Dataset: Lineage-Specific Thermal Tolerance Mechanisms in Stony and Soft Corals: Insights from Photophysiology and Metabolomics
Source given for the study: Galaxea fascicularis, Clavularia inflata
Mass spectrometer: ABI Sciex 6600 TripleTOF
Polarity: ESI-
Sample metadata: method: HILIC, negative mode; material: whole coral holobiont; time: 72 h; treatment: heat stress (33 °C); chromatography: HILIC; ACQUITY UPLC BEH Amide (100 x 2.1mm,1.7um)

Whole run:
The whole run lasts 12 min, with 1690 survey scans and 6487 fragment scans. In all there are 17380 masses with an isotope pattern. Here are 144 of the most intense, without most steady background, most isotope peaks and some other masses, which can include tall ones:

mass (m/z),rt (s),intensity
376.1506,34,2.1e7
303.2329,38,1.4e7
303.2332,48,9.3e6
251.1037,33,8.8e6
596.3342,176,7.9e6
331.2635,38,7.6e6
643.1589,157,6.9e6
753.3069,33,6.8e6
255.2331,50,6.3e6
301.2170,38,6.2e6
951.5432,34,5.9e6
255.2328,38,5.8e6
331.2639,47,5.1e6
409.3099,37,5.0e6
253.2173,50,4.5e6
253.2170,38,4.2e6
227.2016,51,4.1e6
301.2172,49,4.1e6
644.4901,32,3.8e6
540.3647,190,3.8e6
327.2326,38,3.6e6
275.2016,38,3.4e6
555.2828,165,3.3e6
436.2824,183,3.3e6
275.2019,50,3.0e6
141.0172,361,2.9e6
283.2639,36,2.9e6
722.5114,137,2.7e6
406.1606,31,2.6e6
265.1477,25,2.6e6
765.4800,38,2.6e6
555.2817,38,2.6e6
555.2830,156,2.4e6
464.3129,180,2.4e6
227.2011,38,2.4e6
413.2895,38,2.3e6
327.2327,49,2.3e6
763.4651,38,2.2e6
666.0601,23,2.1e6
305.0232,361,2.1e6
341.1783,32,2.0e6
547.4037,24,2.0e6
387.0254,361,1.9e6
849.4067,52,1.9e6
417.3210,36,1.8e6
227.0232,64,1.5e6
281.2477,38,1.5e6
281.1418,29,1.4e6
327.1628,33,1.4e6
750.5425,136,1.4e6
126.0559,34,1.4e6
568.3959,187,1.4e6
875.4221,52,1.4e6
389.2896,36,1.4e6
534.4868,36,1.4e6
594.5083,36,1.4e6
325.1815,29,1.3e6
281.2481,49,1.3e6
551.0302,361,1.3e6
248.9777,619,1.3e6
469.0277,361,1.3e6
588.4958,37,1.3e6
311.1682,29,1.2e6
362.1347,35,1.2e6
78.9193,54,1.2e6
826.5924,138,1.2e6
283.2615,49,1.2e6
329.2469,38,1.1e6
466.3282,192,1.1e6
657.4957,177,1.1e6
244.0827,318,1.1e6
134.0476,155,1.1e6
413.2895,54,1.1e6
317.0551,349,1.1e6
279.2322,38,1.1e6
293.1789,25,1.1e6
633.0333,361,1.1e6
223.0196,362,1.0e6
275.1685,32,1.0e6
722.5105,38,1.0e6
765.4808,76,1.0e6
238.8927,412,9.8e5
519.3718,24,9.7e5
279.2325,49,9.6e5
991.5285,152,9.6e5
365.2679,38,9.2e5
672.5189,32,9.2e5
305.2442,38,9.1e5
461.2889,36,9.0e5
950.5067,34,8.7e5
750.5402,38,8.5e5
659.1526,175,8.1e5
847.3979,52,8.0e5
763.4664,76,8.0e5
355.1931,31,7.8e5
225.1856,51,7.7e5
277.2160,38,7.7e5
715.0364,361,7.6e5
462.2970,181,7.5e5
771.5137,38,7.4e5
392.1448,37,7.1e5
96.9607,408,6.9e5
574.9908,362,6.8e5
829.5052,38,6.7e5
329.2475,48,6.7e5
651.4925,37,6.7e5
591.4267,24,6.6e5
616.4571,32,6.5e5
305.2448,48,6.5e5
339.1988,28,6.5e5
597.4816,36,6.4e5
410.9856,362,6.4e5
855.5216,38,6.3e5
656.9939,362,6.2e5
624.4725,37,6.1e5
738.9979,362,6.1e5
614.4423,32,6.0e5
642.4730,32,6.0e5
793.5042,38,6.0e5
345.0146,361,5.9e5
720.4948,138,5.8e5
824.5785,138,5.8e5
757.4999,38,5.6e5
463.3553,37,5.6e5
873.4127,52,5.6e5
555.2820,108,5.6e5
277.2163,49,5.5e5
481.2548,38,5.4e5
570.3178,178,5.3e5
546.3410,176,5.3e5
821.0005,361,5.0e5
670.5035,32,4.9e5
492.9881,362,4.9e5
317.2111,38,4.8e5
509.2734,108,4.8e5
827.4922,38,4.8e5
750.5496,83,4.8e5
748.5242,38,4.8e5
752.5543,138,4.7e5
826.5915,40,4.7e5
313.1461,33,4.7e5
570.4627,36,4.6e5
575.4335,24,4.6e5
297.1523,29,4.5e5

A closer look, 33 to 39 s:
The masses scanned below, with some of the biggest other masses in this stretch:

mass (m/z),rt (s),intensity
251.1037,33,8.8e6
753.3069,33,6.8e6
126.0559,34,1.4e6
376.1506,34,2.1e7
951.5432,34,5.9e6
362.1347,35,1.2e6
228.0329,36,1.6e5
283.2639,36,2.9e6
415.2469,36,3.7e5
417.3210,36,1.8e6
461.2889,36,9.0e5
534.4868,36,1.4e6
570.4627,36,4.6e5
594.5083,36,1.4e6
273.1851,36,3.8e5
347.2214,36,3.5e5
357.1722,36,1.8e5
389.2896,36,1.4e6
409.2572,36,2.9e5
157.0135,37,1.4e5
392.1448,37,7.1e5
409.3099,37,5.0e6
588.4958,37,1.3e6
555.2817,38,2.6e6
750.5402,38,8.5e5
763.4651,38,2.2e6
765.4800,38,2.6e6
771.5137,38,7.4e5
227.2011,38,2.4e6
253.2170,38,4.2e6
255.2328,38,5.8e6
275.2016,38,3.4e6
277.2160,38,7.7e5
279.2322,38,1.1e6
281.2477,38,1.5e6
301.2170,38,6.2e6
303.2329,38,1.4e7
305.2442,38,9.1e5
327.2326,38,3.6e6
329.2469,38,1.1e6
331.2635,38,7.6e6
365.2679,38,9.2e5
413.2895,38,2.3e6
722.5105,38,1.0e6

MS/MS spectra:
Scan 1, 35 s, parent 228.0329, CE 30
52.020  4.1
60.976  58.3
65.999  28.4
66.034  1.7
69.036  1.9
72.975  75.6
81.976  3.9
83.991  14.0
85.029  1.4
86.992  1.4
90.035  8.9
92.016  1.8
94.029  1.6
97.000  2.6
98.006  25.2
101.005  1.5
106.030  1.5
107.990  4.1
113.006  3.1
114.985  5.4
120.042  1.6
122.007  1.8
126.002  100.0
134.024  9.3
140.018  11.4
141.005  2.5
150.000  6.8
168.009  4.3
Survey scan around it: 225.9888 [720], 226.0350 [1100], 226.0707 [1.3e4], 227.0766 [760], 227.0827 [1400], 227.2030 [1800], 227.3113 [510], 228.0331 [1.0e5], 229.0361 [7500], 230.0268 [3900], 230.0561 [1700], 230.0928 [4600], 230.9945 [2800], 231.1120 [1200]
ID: Ion C9H10NO4S-, likely [M-H]- of C9H11NO4S; structure open. Confidence 0.89.
Peak formulas, by exact mass: 140.018: C6H6NOS-; 134.024: C7H4NO2-; 126.002: C5H4NOS-; 114.985: C4H3O2S-; 98.006: C4H4NS-; 90.035: C6H4N-; 83.991: C3H2NS-; 72.975: C2HOS-; 65.999: C3NO-; 60.976: CHOS-; 52.020: C3H2N-

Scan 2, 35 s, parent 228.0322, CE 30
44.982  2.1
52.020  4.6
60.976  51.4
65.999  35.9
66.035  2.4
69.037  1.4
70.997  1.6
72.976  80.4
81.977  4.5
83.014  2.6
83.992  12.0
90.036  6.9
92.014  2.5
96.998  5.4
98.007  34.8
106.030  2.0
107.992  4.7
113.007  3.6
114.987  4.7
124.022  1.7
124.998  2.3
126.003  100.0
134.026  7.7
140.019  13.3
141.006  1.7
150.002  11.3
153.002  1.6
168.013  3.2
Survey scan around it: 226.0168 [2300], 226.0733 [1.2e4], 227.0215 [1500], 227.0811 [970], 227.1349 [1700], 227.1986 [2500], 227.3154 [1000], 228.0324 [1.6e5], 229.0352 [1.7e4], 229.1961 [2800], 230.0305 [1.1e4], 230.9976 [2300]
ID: Ion C9H10NO4S-, likely [M-H]- of C9H11NO4S; structure open. Confidence 0.89.
Peak formulas, by exact mass: 150.002: C7H4NOS-; 140.019: C6H6NOS-; 134.026: C7H4NO2-; 126.003: C5H4NOS-; 114.987: C4H3O2S-; 98.007: C4H4NS-; 90.036: C6H4N-; 83.992: C3H2NS-; 81.977: C3NS-; 72.976: C2HOS-; 65.999: C3NO-; 60.976: CHOS-; 52.020: C3H2N-

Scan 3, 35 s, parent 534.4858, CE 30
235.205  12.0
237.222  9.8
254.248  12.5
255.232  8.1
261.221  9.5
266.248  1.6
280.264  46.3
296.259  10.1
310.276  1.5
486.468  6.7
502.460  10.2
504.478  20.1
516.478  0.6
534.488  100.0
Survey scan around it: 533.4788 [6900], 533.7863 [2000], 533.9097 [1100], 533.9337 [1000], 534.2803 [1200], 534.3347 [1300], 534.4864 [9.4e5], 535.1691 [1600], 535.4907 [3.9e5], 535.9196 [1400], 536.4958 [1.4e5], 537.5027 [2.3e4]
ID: Ion formula C34H64NO3-; adduct and structure open. Confidence 1.00. Likely class: Sphingolipids.
Peak formulas, by exact mass: 534.488: precursor; 504.478: C33H62NO2-; 502.460: C33H60NO2-; 486.468: C33H60NO-; 296.259: C18H34NO2-; 280.264: C18H34NO-; 261.221: C18H29O-; 255.232: C16H31O2-; 254.248: C16H32NO-; 237.222: C16H29O-; 235.205: C16H27O-

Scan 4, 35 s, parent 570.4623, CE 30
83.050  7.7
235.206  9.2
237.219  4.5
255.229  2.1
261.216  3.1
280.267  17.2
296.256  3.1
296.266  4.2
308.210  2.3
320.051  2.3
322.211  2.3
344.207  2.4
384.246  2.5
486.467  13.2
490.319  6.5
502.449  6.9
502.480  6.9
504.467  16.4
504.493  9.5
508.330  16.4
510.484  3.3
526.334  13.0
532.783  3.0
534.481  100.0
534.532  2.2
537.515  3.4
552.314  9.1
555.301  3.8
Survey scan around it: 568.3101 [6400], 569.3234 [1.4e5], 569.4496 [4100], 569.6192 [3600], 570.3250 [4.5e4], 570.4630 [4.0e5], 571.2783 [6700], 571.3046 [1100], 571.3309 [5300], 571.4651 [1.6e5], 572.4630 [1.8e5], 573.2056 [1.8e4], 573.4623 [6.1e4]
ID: Elutes with scan 3, and the two masses fit one molecule, C34H65NO3, as [M-H]- there and [M+Cl]- here. So this ion is probably C34H65ClNO3-.

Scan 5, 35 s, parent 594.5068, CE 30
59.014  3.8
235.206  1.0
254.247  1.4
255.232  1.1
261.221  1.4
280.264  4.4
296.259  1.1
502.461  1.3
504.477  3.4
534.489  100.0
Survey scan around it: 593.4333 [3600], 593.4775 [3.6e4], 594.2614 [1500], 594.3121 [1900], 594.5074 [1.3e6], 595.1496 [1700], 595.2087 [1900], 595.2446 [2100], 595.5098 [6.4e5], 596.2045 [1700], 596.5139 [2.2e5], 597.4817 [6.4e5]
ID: Elutes with scan 3, and the two masses fit one molecule, C34H65NO3, as [M-H]- there and [M+CH3COO]- here. That would make the ion C36H68NO5-.
Peak formulas, by exact mass: 534.489: C34H64NO3-; 280.264: C18H34NO-

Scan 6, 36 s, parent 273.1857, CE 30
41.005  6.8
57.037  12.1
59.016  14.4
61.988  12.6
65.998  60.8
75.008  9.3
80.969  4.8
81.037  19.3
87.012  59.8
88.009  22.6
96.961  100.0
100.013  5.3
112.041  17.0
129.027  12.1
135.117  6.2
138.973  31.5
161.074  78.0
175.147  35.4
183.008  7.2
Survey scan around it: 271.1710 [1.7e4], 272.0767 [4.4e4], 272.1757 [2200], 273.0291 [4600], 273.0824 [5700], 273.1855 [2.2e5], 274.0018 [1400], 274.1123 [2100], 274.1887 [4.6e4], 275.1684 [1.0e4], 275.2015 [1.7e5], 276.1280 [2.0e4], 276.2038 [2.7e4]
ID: Tentative composition C18H25O2-. This ion alone may not settle the call. Some main peaks are unassigned, so the spectrum may be mixed.

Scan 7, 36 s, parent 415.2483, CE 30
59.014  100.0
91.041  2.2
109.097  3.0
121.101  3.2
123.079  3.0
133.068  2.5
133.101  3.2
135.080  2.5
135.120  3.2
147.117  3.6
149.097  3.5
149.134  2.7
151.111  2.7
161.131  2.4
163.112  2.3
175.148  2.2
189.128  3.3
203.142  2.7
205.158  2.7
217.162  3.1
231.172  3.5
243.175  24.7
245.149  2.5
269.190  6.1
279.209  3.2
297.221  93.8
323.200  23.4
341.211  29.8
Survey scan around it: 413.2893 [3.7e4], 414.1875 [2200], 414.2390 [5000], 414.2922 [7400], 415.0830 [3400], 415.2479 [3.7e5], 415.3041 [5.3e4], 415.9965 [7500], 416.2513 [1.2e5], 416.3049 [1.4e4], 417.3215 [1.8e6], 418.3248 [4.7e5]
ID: Ion formula C25H35O5-; adduct and structure open. Confidence 0.95.
Peak formulas, by exact mass: 341.211: C22H29O3-; 323.200: C22H27O2-; 297.221: C21H29O-; 269.190: C19H25O-; 243.175: C17H23O-; 59.014: C2H3O2-

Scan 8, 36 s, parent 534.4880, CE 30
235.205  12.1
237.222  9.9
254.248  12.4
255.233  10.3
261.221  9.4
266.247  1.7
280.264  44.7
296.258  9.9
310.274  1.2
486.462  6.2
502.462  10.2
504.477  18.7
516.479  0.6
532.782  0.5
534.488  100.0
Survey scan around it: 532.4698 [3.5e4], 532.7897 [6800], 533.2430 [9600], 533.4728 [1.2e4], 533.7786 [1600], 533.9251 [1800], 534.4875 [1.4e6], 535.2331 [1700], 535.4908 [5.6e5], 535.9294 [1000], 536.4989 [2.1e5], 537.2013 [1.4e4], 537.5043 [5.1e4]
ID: Ion formula C34H64NO3-; adduct and structure open. Confidence 1.00.
Peak formulas, by exact mass: 534.488: precursor; 504.477: C33H62NO2-; 502.462: C33H60NO2-; 486.462: C33H60NO-; 296.258: C18H34NO2-; 280.264: C18H34NO-; 261.221: C18H29O-; 255.233: C16H31O2-; 254.248: C16H32NO-; 237.222: C16H29O-; 235.205: C16H27O-

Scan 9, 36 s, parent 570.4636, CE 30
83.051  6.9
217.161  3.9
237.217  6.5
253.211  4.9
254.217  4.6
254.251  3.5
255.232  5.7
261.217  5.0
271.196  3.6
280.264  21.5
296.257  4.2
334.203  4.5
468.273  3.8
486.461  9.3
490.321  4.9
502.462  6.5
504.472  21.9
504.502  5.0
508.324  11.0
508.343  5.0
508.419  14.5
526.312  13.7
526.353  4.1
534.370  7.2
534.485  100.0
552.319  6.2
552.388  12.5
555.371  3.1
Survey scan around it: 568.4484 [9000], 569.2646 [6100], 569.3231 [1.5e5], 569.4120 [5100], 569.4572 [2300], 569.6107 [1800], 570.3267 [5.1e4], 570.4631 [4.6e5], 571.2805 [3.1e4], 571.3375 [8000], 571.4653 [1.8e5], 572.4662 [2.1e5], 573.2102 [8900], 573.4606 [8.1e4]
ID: Elutes with scan 3, and the two masses fit one molecule, C34H65NO3, as [M-H]- there and [M+Cl]- here. Tentatively the lipid Cer 34:2;O2 (C34H65NO3, [M+Cl]-). This ion alone may not settle the call. Confidence 0.61.
Peak formulas, by exact mass: 534.485: C34H64NO3-; 504.472: C33H62NO2-; 502.462: C33H60NO2-; 296.257: C18H34NO2-; 280.264: C18H34NO-; 255.232: C16H31O2-; 83.051: C5H7O-

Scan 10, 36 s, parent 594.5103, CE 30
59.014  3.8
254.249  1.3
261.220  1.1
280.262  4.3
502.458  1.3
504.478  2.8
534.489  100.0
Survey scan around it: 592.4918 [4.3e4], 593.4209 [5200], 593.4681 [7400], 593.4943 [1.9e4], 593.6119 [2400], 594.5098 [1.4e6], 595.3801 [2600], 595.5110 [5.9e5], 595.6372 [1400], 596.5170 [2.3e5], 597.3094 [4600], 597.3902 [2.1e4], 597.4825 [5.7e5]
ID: Comes out with scan 9, and the two masses fit one molecule, C34H65NO3, as [M+Cl]- there and [M+CH3COO]- here. The ion is then C36H68NO5-.
Peak formulas, by exact mass: 534.489: C34H64NO3-; 280.262: C18H34NO-

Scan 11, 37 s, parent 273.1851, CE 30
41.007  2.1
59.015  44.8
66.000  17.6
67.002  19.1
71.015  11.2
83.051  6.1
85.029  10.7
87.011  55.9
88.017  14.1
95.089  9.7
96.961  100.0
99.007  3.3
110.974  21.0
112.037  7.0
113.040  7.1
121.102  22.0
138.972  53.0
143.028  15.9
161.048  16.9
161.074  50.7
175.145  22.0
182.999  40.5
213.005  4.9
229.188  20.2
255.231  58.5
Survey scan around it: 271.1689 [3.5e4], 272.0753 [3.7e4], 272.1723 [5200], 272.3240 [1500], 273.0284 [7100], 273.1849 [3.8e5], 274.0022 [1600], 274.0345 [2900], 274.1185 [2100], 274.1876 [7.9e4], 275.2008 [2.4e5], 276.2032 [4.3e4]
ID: Ion formula C18H25O2-; adduct and structure open. This ion alone may not settle the call. Some main peaks are unassigned, so the spectrum may be mixed.

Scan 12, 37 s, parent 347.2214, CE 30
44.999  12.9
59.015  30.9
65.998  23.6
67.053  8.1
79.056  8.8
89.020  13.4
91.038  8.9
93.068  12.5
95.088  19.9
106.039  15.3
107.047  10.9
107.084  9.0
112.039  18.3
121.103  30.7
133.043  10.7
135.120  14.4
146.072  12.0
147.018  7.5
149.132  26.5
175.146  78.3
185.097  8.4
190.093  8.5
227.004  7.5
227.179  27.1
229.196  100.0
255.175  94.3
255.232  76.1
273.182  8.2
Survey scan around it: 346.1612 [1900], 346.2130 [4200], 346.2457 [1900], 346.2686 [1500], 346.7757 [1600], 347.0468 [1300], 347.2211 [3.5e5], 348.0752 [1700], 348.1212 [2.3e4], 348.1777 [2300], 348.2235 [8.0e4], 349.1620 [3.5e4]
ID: Ion formula C21H31O4-; adduct and structure open. This ion alone may not settle the call. Confidence 0.98.
Peak formulas, by exact mass: 255.175: C18H23O-; 229.196: C17H25-; 227.179: C17H23-; 185.097: C13H13O-; 149.132: C11H17-; 121.103: C9H13-; 95.088: C7H11-; 91.038: C3H7O3-; 79.056: C6H7-; 59.015: C2H3O2-; 44.999: CHO2-

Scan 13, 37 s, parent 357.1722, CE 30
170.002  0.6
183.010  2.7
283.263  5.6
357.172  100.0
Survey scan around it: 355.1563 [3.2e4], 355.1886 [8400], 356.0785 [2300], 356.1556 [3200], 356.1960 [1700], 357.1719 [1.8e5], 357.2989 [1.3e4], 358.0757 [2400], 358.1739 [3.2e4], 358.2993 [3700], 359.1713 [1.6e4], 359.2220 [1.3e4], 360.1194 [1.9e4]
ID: Ion formula C18H29O5S-; adduct and structure open. This ion alone may not settle the call.

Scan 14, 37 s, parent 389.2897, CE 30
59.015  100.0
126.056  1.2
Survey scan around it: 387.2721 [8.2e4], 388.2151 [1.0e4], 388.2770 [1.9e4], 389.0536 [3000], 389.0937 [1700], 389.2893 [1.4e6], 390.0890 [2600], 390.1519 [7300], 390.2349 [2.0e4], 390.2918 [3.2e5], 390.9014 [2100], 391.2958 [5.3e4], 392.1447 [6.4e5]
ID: Tentative composition C21H41O6-. This scan alone may not settle the call. Confidence 0.83.
Peak formulas, by exact mass: 59.015: C2H3O2-

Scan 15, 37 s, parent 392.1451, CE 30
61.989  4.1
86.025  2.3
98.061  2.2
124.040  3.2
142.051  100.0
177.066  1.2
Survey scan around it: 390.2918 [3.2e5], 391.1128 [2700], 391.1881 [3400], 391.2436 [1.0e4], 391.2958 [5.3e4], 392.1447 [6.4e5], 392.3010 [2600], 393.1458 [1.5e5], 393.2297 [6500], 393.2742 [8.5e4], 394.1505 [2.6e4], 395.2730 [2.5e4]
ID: Tentative formulas, best first: C18H22N3O7-, score 0.62. Top candidate: [M-H]- of C18H23N3O7. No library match.

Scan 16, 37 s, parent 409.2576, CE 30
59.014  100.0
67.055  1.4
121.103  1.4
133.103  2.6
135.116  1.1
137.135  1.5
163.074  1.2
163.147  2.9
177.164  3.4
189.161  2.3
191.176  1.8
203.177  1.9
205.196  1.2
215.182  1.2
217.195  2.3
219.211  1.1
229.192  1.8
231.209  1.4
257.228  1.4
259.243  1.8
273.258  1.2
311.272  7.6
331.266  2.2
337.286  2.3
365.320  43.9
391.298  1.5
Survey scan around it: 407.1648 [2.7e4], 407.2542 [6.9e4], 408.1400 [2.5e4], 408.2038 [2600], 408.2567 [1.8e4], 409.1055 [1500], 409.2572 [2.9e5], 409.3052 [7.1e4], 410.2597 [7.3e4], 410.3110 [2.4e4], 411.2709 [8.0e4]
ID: Tentative composition C23H37O6-. Confidence 0.59.
Peak formulas, by exact mass: 59.014: C2H3O2-

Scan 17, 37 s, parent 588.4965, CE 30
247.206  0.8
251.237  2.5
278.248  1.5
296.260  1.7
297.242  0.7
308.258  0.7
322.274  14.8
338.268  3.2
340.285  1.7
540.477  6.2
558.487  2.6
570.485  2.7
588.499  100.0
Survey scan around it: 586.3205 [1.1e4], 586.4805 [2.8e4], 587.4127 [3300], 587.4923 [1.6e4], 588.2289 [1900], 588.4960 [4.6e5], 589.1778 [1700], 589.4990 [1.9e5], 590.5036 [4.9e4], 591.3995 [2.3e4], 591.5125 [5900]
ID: Tentative composition C37H66NO4-. Confidence 0.87.
Peak formulas, by exact mass: 588.499: precursor; 570.485: C37H64NO3-; 558.487: C36H64NO3-; 540.477: C36H62NO2-; 340.285: C20H38NO3-; 338.268: C20H36NO3-; 322.274: C20H36NO2-; 308.258: C19H34NO2-; 297.242: C18H33O3-; 296.260: C18H34NO2-; 278.248: C18H32NO-; 251.237: C17H31O-; 247.206: C17H27O-

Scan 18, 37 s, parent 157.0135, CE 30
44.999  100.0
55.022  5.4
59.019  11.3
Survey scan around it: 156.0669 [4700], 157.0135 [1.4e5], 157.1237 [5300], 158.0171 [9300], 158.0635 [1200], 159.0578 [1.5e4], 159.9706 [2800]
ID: Tentative composition C6H5O5-. Confidence 0.88.
Peak formulas, by exact mass: 44.999: CHO2-

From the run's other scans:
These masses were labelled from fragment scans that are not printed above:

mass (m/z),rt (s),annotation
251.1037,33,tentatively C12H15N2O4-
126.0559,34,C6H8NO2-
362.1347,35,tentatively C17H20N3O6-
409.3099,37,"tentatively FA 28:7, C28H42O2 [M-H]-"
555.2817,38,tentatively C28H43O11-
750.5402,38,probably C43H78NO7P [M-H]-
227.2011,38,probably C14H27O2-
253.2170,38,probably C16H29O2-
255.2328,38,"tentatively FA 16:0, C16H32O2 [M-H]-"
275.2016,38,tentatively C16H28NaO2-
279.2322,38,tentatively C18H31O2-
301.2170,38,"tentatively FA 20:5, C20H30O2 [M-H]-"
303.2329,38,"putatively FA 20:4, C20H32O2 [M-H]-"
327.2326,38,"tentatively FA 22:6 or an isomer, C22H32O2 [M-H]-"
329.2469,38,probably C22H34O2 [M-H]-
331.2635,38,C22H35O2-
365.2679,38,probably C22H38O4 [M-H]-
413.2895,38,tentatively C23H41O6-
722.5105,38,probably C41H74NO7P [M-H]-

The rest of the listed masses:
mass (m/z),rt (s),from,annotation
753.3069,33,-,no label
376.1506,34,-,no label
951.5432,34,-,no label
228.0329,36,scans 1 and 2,probably C9H11NO4S [M-H]-
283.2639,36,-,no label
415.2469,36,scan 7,C25H35O5-
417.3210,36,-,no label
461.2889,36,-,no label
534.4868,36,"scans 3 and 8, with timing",probably [M-H]- of the molecule that gives 570.4627 (tentatively Cer 34:2;O2)
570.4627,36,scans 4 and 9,"tentatively Cer 34:2;O2, C34H65NO3 [M+Cl]-"
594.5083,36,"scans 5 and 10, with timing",probably [M+CH3COO]- of the molecule that gives 570.4627 (tentatively Cer 34:2;O2)
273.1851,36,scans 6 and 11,tentatively C18H25O2- (the spectrum may be mixed)
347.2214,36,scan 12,probably C21H31O4-
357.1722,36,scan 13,probably C18H29O5S-
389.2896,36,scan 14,tentatively C21H41O6-
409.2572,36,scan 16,tentatively C23H37O6-
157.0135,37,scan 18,tentatively C6H5O5-
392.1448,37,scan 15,no label
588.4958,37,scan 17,tentatively C37H66NO4-
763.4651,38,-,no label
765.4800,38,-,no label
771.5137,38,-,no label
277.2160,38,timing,probably [M+Na-2H]- of the molecule that gives 255.2328 (tentatively FA 16:0)
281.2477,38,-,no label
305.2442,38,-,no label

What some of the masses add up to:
- At 36 s, 3 masses probably come from one molecule, tentatively Cer 34:2;O2 (C34H65NO3): 570.4627 [M+Cl]-, 534.4868 [M-H]- and 594.5083 [M+CH3COO]-.
- At 38 s, 2 masses probably come from one molecule, tentatively FA 16:0 (C16H32O2): 255.2328 [M-H]- and 277.2160 [M+Na-2H]-.